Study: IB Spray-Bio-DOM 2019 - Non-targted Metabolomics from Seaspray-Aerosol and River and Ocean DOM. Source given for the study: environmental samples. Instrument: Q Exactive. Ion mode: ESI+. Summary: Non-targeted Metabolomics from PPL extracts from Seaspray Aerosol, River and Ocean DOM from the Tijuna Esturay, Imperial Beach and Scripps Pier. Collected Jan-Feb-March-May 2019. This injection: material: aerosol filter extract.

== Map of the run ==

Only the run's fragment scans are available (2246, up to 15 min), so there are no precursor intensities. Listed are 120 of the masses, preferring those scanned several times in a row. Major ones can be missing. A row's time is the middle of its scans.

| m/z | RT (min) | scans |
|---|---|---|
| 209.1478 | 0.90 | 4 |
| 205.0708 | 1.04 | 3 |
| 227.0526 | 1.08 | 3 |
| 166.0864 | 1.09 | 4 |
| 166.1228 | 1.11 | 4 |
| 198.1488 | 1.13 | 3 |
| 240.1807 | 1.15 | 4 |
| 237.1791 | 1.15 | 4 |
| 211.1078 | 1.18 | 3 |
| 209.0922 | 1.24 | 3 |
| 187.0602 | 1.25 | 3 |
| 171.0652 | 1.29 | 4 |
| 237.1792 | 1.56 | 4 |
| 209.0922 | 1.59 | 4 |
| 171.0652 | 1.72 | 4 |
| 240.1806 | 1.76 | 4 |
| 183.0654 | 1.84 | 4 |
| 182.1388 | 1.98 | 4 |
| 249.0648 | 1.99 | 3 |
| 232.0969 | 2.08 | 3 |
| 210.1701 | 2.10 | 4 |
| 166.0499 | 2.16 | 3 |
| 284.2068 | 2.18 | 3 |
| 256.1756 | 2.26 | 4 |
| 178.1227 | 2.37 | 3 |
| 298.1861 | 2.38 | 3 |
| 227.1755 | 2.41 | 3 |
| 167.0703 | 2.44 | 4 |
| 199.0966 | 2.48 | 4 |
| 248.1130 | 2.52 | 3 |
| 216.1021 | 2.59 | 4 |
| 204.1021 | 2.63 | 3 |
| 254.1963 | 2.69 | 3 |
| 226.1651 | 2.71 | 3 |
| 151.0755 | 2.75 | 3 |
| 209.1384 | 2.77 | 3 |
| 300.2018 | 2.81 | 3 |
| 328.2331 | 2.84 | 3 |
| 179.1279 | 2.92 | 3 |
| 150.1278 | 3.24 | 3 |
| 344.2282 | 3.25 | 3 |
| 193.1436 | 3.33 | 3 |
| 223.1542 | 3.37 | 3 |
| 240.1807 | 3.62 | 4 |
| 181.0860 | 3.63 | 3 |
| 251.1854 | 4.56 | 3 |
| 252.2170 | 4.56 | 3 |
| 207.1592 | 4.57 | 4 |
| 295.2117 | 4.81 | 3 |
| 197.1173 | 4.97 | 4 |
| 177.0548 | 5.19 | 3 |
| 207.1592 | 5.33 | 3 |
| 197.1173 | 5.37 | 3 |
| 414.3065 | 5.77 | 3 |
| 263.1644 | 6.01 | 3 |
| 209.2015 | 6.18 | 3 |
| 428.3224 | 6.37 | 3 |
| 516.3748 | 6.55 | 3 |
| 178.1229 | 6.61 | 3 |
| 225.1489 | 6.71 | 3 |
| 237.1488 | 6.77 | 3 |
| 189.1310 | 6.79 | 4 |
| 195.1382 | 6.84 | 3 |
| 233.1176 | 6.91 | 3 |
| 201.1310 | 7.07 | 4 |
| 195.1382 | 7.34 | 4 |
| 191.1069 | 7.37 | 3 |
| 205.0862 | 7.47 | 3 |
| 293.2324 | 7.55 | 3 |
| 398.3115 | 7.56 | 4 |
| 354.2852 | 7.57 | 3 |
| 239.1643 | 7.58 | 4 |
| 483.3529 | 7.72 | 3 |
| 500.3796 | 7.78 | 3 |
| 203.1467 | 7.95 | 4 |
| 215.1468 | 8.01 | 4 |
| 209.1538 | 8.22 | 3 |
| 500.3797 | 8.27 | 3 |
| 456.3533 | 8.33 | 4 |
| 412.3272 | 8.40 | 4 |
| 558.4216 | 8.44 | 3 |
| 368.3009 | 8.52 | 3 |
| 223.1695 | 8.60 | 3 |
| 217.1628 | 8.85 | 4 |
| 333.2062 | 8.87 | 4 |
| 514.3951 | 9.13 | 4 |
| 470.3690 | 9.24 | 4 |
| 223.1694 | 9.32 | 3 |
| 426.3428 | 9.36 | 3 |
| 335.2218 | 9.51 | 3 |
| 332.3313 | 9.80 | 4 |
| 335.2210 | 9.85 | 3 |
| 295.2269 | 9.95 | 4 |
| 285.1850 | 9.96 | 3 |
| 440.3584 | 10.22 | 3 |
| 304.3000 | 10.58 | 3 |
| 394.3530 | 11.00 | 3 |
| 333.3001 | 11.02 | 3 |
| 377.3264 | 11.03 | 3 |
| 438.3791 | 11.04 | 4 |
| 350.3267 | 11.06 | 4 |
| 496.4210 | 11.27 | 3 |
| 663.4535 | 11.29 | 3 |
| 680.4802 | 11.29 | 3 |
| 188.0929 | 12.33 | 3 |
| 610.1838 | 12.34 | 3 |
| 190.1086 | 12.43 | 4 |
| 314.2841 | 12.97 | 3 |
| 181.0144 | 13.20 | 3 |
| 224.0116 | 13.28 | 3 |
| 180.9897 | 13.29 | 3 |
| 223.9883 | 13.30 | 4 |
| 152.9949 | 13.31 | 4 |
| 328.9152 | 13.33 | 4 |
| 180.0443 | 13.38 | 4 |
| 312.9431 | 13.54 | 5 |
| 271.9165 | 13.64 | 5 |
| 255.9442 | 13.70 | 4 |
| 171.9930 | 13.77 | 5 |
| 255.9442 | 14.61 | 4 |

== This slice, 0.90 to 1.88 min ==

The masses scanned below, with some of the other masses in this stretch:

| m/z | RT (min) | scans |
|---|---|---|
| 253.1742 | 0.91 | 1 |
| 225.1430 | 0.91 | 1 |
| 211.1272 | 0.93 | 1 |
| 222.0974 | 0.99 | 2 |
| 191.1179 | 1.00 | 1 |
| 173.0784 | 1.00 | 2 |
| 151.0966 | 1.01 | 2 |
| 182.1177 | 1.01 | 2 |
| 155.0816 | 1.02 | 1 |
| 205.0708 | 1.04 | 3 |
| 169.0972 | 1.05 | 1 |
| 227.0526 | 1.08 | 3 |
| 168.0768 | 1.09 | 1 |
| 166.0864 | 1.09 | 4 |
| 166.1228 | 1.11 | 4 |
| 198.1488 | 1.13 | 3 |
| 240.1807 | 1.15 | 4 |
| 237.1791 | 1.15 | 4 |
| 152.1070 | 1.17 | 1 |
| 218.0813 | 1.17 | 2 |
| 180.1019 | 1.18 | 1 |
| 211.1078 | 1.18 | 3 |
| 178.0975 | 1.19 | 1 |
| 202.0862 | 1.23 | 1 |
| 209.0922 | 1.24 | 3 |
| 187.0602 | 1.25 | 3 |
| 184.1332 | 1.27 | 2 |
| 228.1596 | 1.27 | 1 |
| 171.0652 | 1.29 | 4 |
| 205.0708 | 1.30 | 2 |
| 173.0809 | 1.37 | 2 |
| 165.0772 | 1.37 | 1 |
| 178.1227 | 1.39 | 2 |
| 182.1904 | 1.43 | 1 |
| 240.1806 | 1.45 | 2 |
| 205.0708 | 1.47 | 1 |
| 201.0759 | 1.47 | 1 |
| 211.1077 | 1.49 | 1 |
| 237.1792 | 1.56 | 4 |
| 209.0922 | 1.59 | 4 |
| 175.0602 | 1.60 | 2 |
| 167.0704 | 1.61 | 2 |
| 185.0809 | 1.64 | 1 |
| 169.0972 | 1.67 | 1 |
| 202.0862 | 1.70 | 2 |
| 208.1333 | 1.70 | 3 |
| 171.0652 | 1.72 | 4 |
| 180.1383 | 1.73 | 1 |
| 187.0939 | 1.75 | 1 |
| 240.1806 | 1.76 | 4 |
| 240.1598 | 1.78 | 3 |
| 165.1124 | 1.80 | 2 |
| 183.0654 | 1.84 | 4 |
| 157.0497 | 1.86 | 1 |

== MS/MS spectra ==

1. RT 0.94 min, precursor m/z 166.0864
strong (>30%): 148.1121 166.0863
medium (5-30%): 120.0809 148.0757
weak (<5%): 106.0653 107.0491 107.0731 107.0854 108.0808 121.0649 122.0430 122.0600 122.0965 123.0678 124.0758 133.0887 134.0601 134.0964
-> The ion is C9H12NO2+. A better scan would help confirm this.

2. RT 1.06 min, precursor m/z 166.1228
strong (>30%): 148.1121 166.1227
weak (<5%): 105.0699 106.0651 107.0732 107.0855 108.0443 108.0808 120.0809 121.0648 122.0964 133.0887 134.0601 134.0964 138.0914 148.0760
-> The ion is C10H16NO+.
Peaks:
m/z 166.1227 C10H16NO+ (precursor)
m/z 148.1121 C10H14N+
m/z 134.0964 C9H12N+
m/z 122.0964 C8H12N+
m/z 108.0808 C7H10N+

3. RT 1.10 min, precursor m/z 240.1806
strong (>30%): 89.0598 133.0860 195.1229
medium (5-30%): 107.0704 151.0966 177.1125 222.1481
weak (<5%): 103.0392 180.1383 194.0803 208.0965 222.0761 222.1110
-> C10H26NO5+; most likely C10H22O5 as [M+NH4]+. No structure assigned. Class: Organooxygen compounds.
Peaks:
m/z 195.1229 C8H19O5+
m/z 177.1125 C8H17O4+
m/z 151.0966 C6H15O4+
m/z 107.0704 C4H11O3+
m/z 89.0598 C4H9O2+
Ranked candidates for C10H22O5 [M+NH4]+:
3,6,9,12-Tetraoxatetradecan-1-ol, CCOCCOCCOCCOCCO 43%
none of these 57%

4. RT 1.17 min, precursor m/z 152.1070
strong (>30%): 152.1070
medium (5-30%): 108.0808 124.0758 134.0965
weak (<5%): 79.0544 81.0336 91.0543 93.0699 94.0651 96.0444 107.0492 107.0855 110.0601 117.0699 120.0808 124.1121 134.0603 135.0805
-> The ion is C9H14NO+.
Peaks:
m/z 152.1070 C9H14NO+ (precursor)
m/z 135.0805 C9H11O+
m/z 134.0965 C9H12N+
m/z 124.1121 C8H14N+
m/z 124.0758 C7H10NO+
m/z 117.0699 C9H9+
m/z 108.0808 C7H10N+
m/z 107.0855 C8H11+
m/z 94.0651 C6H8N+
m/z 93.0699 C7H9+
m/z 81.0336 C5H5O+

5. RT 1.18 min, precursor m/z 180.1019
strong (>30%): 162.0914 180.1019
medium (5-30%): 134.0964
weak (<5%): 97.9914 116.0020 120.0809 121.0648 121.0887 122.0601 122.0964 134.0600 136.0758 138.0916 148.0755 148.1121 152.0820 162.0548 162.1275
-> The ion is C10H14NO2+.
Peaks:
m/z 180.1019 C10H14NO2+ (precursor)
m/z 162.0914 C10H12NO+
m/z 148.0755 C9H10NO+
m/z 138.0916 C8H12NO+
m/z 136.0758 C8H10NO+
m/z 134.0964 C9H12N+
m/z 134.0600 C8H8NO+
m/z 122.0964 C8H12N+
m/z 122.0601 C7H8NO+
m/z 121.0648 C8H9O+
m/z 120.0809 C8H10N+

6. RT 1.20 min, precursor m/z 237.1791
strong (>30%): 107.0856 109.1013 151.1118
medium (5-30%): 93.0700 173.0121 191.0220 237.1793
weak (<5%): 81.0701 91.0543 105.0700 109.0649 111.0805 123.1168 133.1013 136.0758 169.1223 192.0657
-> No confident match or formula.

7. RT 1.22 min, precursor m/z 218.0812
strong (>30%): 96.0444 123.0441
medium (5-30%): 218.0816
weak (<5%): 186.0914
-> The ion is C12H12NO3+.
Peaks:
m/z 218.0816 C12H12NO3+ (precursor)
m/z 123.0441 C7H7O2+
m/z 96.0444 C5H6NO+

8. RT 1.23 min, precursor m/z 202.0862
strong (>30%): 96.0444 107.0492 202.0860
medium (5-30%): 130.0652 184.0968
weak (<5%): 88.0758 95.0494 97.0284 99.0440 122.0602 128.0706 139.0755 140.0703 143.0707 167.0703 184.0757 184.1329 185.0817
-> The ion is C12H12NO2+.
Peaks:
m/z 202.0860 C12H12NO2+ (precursor)
m/z 184.0757 C12H10NO+
m/z 130.0652 C9H8N+
m/z 122.0602 C7H8NO+
m/z 107.0492 C7H7O+
m/z 99.0440 C5H7O2+
m/z 97.0284 C5H5O2+
m/z 96.0444 C5H6NO+

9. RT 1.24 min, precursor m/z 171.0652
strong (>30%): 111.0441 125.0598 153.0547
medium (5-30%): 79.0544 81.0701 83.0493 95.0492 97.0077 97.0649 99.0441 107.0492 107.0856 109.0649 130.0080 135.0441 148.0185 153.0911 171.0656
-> The ion is C8H11O4+.
Peaks:
m/z 171.0656 C8H11O4+ (precursor)
m/z 153.0547 C8H9O3+
m/z 135.0441 C8H7O2+
m/z 125.0598 C7H9O2+
m/z 111.0441 C6H7O2+
m/z 109.0649 C7H9O+
m/z 107.0492 C7H7O+
m/z 99.0441 C5H7O2+
m/z 97.0649 C6H9O+
m/z 95.0492 C6H7O+
m/z 83.0493 C5H7O+
m/z 81.0701 C6H9+
m/z 79.0544 C6H7+

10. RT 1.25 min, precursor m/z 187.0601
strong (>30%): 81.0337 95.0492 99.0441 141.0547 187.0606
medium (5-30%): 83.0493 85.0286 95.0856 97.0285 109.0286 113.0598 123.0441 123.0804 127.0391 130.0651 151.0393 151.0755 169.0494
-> The ion is C8H11O5+.
Peaks:
m/z 187.0606 C8H11O5+ (precursor)
m/z 169.0494 C8H9O4+
m/z 151.0393 C8H7O3+
m/z 141.0547 C7H9O3+
m/z 127.0391 C6H7O3+
m/z 123.0441 C7H7O2+
m/z 113.0598 C6H9O2+
m/z 109.0286 C6H5O2+
m/z 99.0441 C5H7O2+
m/z 97.0285 C5H5O2+
m/z 95.0492 C6H7O+
m/z 85.0286 C4H5O2+
m/z 83.0493 C5H7O+
m/z 81.0337 C5H5O+

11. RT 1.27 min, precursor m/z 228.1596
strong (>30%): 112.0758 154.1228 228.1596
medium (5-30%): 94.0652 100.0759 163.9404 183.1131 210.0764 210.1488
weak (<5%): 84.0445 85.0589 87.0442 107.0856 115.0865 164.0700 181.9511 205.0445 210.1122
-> The ion is C12H22NO3+.
Peaks:
m/z 228.1596 C12H22NO3+ (precursor)
m/z 210.1488 C12H20NO2+
m/z 154.1228 C9H16NO+
m/z 112.0758 C6H10NO+
m/z 107.0856 C8H11+
m/z 100.0759 C5H10NO+
m/z 94.0652 C6H8N+
m/z 87.0442 C4H7O2+
m/z 84.0445 C4H6NO+

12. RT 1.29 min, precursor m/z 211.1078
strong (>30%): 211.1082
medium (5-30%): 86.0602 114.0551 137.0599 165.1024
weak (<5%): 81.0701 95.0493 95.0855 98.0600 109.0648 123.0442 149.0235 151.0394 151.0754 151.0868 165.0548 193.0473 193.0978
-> The ion is C10H15N2O3+.
Peaks:
m/z 211.1082 C10H15N2O3+ (precursor)
m/z 193.0978 C10H13N2O2+
m/z 165.1024 C9H13N2O+
m/z 165.0548 C9H9O3+
m/z 151.0868 C8H11N2O+
m/z 151.0754 C9H11O2+
m/z 151.0394 C8H7O3+
m/z 137.0599 C8H9O2+
m/z 123.0442 C7H7O2+
m/z 114.0551 C5H8NO2+
m/z 109.0648 C7H9O+
m/z 98.0600 C5H8NO+
m/z 95.0855 C7H11+
m/z 95.0493 C6H7O+
m/z 86.0602 C4H8NO+
m/z 81.0701 C6H9+

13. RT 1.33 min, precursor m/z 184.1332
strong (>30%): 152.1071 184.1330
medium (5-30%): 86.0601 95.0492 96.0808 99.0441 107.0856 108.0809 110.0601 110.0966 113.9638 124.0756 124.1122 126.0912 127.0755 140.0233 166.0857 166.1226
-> The ion is C10H18NO2+.
Peaks:
m/z 184.1330 C10H18NO2+ (precursor)
m/z 166.1226 C10H16NO+
m/z 152.1071 C9H14NO+
m/z 127.0755 C7H11O2+
m/z 126.0912 C7H12NO+
m/z 124.1122 C8H14N+
m/z 124.0756 C7H10NO+
m/z 110.0966 C7H12N+
m/z 110.0601 C6H8NO+
m/z 108.0809 C7H10N+
m/z 107.0856 C8H11+
m/z 99.0441 C5H7O2+
m/z 96.0808 C6H10N+
m/z 95.0492 C6H7O+
m/z 86.0601 C4H8NO+

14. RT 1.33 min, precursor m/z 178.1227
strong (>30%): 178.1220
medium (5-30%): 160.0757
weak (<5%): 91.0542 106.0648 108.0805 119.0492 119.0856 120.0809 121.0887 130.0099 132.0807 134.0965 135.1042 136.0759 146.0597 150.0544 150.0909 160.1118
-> The ion is C11H16NO+.
Peaks:
m/z 178.1220 C11H16NO+ (precursor)
m/z 160.1118 C11H14N+
m/z 150.0909 C9H12NO+
m/z 136.0759 C8H10NO+
m/z 134.0965 C9H12N+
m/z 132.0807 C9H10N+
m/z 120.0809 C8H10N+
m/z 119.0856 C9H11+
m/z 119.0492 C8H7O+
m/z 108.0805 C7H10N+
m/z 106.0648 C7H8N+
m/z 91.0542 C7H7+

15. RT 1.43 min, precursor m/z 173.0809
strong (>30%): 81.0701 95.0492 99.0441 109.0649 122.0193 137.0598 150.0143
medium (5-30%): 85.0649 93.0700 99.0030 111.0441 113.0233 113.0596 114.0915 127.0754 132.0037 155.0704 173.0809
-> The ion is C8H13O4+.
Peaks:
m/z 173.0809 C8H13O4+ (precursor)
m/z 155.0704 C8H11O3+
m/z 137.0598 C8H9O2+
m/z 127.0754 C7H11O2+
m/z 113.0596 C6H9O2+
m/z 113.0233 C5H5O3+
m/z 111.0441 C6H7O2+
m/z 109.0649 C7H9O+
m/z 99.0441 C5H7O2+
m/z 95.0492 C6H7O+
m/z 93.0700 C7H9+
m/z 85.0649 C5H9O+
m/z 81.0701 C6H9+

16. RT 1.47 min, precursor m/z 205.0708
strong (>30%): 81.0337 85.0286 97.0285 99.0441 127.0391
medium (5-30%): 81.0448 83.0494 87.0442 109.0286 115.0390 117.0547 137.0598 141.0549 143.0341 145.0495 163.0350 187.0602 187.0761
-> The ion is C8H13O6+.
Peaks:
m/z 187.0602 C8H11O5+
m/z 145.0495 C6H9O4+
m/z 143.0341 C6H7O4+
m/z 141.0549 C7H9O3+
m/z 127.0391 C6H7O3+
m/z 117.0547 C5H9O3+
m/z 115.0390 C5H7O3+
m/z 109.0286 C6H5O2+
m/z 99.0441 C5H7O2+
m/z 97.0285 C5H5O2+
m/z 87.0442 C4H7O2+
m/z 85.0286 C4H5O2+
m/z 83.0494 C5H7O+
m/z 81.0337 C5H5O+

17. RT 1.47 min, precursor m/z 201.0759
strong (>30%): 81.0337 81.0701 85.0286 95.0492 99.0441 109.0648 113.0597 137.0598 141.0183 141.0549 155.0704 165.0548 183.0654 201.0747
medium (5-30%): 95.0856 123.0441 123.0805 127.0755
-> The ion is C9H13O5+.
Peaks:
m/z 201.0747 C9H13O5+ (precursor)
m/z 183.0654 C9H11O4+
m/z 165.0548 C9H9O3+
m/z 155.0704 C8H11O3+
m/z 141.0549 C7H9O3+
m/z 141.0183 C6H5O4+
m/z 137.0598 C8H9O2+
m/z 127.0755 C7H11O2+
m/z 123.0805 C8H11O+
m/z 123.0441 C7H7O2+
m/z 113.0597 C6H9O2+
m/z 109.0648 C7H9O+
m/z 99.0441 C5H7O2+
m/z 95.0856 C7H11+
m/z 95.0492 C6H7O+
m/z 85.0286 C4H5O2+
m/z 81.0701 C6H9+
m/z 81.0337 C5H5O+

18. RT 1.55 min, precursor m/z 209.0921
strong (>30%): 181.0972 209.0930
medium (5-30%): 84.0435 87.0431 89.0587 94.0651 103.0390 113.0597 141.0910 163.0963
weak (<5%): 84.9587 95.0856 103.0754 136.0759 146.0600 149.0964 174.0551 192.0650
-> C10H13N2O3+; most likely C10H12N2O3 as [M+H]+. No structure assigned.
Peaks:
m/z 209.0930 C10H13N2O3+ (precursor)
m/z 192.0650 C10H10NO3+
m/z 181.0972 C9H13N2O2+
m/z 146.0600 C9H8NO+
m/z 141.0910 C8H13O2+
m/z 113.0597 C6H9O2+
m/z 103.0390 C4H7O3+
m/z 95.0856 C7H11+
m/z 94.0651 C6H8N+
m/z 84.0435 C4H6NO+

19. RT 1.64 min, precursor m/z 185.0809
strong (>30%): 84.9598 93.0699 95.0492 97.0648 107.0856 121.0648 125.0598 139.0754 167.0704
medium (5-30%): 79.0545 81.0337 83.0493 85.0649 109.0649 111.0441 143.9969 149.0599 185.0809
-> C9H13O4+; most likely C9H12O4 as [M+H]+. No structure assigned.
Peaks:
m/z 185.0809 C9H13O4+ (precursor)
m/z 167.0704 C9H11O3+
m/z 149.0599 C9H9O2+
m/z 139.0754 C8H11O2+
m/z 125.0598 C7H9O2+
m/z 121.0648 C8H9O+
m/z 111.0441 C6H7O2+
m/z 109.0649 C7H9O+
m/z 107.0856 C8H11+
m/z 97.0648 C6H9O+
m/z 95.0492 C6H7O+
m/z 93.0699 C7H9+
m/z 85.0649 C5H9O+
m/z 83.0493 C5H7O+
m/z 81.0337 C5H5O+
m/z 79.0545 C6H7+

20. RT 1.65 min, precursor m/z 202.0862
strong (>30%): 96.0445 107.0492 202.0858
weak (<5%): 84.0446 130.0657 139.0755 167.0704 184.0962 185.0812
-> The ion is C12H12NO2+.
Peaks:
m/z 202.0858 C12H12NO2+ (precursor)
m/z 107.0492 C7H7O+
m/z 96.0445 C5H6NO+
m/z 84.0446 C4H6NO+

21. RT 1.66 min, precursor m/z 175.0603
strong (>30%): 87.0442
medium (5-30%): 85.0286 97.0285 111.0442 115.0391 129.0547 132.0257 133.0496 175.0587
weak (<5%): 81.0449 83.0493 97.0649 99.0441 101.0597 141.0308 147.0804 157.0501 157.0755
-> The ion is C7H11O5+.
Peaks:
m/z 175.0587 C7H11O5+ (precursor)
m/z 133.0496 C5H9O4+
m/z 129.0547 C6H9O3+
m/z 115.0391 C5H7O3+
m/z 111.0442 C6H7O2+
m/z 97.0649 C6H9O+
m/z 97.0285 C5H5O2+
m/z 87.0442 C4H7O2+
m/z 85.0286 C4H5O2+
m/z 83.0493 C5H7O+

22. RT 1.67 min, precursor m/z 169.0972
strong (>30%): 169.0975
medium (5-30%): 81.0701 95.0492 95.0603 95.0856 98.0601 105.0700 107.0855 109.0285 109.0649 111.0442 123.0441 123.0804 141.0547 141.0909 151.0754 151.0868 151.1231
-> The ion is C8H13N2O2+.
Peaks:
m/z 169.0975 C8H13N2O2+ (precursor)
m/z 151.0868 C8H11N2O+
m/z 123.0441 C7H7O2+
m/z 111.0442 C6H7O2+
m/z 109.0649 C7H9O+
m/z 109.0285 C6H5O2+
m/z 98.0601 C5H8NO+
m/z 95.0856 C7H11+
m/z 95.0603 C5H7N2+
m/z 95.0492 C6H7O+
m/z 81.0701 C6H9+
Ranked candidates for C8H12N2O2 [M+H]+:
Cyclo(-Ala-Pro), CC1N=C(O)C2CCCN2C1=O 23%
none of these 77%

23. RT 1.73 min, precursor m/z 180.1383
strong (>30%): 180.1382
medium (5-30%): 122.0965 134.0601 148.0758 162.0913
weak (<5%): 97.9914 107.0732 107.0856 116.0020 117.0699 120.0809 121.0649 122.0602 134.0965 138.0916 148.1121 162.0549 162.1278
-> The ion is C11H18NO+.
Peaks:
m/z 180.1382 C11H18NO+ (precursor)
m/z 162.1278 C11H16N+
m/z 148.1121 C10H14N+
m/z 138.0916 C8H12NO+
m/z 134.0965 C9H12N+
m/z 122.0965 C8H12N+
m/z 122.0602 C7H8NO+
m/z 121.0649 C8H9O+
m/z 120.0809 C8H10N+
m/z 117.0699 C9H9+
m/z 107.0856 C8H11+
m/z 107.0732 C7H9N+•

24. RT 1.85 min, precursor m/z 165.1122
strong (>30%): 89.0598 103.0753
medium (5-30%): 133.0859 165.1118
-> The ion is C7H17O4+.
Peaks:
m/z 165.1118 C7H17O4+ (precursor)
m/z 133.0859 C6H13O3+
m/z 103.0753 C5H11O2+
m/z 89.0598 C4H9O2+

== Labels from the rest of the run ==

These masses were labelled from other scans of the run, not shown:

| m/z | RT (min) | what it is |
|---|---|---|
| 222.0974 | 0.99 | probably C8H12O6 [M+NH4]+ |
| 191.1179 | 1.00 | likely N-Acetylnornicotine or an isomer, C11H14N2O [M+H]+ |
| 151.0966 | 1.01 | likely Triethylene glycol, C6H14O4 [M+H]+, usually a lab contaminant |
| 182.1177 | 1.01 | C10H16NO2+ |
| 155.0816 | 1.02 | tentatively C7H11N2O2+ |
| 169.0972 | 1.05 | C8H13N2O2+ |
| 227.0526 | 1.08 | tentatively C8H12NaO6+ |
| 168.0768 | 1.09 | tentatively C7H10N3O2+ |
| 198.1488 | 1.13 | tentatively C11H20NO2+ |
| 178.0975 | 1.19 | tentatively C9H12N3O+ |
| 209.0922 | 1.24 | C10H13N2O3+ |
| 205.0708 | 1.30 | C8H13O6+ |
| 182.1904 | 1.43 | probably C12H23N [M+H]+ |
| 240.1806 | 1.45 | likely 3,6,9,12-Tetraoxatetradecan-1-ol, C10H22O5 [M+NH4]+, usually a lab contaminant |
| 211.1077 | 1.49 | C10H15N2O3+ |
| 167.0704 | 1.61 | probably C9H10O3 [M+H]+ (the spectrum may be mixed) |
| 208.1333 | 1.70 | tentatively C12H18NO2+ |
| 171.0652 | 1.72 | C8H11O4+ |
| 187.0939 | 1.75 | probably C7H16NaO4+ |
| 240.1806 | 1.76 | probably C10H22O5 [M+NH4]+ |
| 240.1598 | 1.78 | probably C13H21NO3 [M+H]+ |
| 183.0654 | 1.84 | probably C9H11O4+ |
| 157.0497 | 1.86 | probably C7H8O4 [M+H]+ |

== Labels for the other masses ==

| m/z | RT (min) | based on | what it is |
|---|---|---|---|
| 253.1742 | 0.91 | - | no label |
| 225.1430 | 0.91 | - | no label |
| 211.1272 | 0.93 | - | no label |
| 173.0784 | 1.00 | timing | probably [M+Na]+ of the molecule that gives 151.0966 (likely Triethylene glycol), usually a lab contaminant |
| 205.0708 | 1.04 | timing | probably [M+H]+ of the molecule that gives 222.0974 (C8H12O6) |
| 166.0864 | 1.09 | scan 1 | probably C9H12NO2+ |
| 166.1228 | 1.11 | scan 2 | C10H16NO+ |
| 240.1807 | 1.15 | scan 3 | probably C10H22O5 [M+NH4]+ |
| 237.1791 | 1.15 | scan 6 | no label |
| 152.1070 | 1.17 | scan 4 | C9H14NO+ |
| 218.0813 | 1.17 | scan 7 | C12H12NO3+ |
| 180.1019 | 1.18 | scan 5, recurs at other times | C10H14NO2+ (perhaps background, or a peak's tail) |
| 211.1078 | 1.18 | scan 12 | C10H15N2O3+ |
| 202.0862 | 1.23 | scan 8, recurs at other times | C12H12NO2+ (perhaps background, or a peak's tail) |
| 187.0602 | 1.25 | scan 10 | C8H11O5+ |
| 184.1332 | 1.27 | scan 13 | C10H18NO2+ |
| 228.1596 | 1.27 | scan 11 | C12H22NO3+ |
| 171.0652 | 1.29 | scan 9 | C8H11O4+ |
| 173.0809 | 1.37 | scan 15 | C8H13O4+ |
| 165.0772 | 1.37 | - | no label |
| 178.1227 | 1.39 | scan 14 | C11H16NO+ |
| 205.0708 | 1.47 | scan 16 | C8H13O6+ |
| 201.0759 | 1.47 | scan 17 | C9H13O5+ |
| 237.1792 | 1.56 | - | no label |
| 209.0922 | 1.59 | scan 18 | probably C10H12N2O3 [M+H]+ |
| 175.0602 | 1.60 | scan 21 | C7H11O5+ |
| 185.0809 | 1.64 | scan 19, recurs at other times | probably C9H12O4 [M+H]+ (perhaps background, or a peak's tail) |
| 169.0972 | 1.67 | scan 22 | C8H13N2O2+ |
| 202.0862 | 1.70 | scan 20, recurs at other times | C12H12NO2+ (perhaps background, or a peak's tail) |
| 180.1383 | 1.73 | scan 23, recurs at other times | C11H18NO+ (perhaps background, or a peak's tail) |
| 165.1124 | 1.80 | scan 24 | C7H17O4+ |

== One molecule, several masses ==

- At 0.99 min, 2 masses probably come from one molecule, C8H12O6: 222.0974 [M+NH4]+ and 205.0708 [M+H]+.
- At 1.01 min, 2 masses probably come from one molecule, likely Triethylene glycol (C6H14O4), usually a lab contaminant: 151.0966 [M+H]+ and 173.0784 [M+Na]+.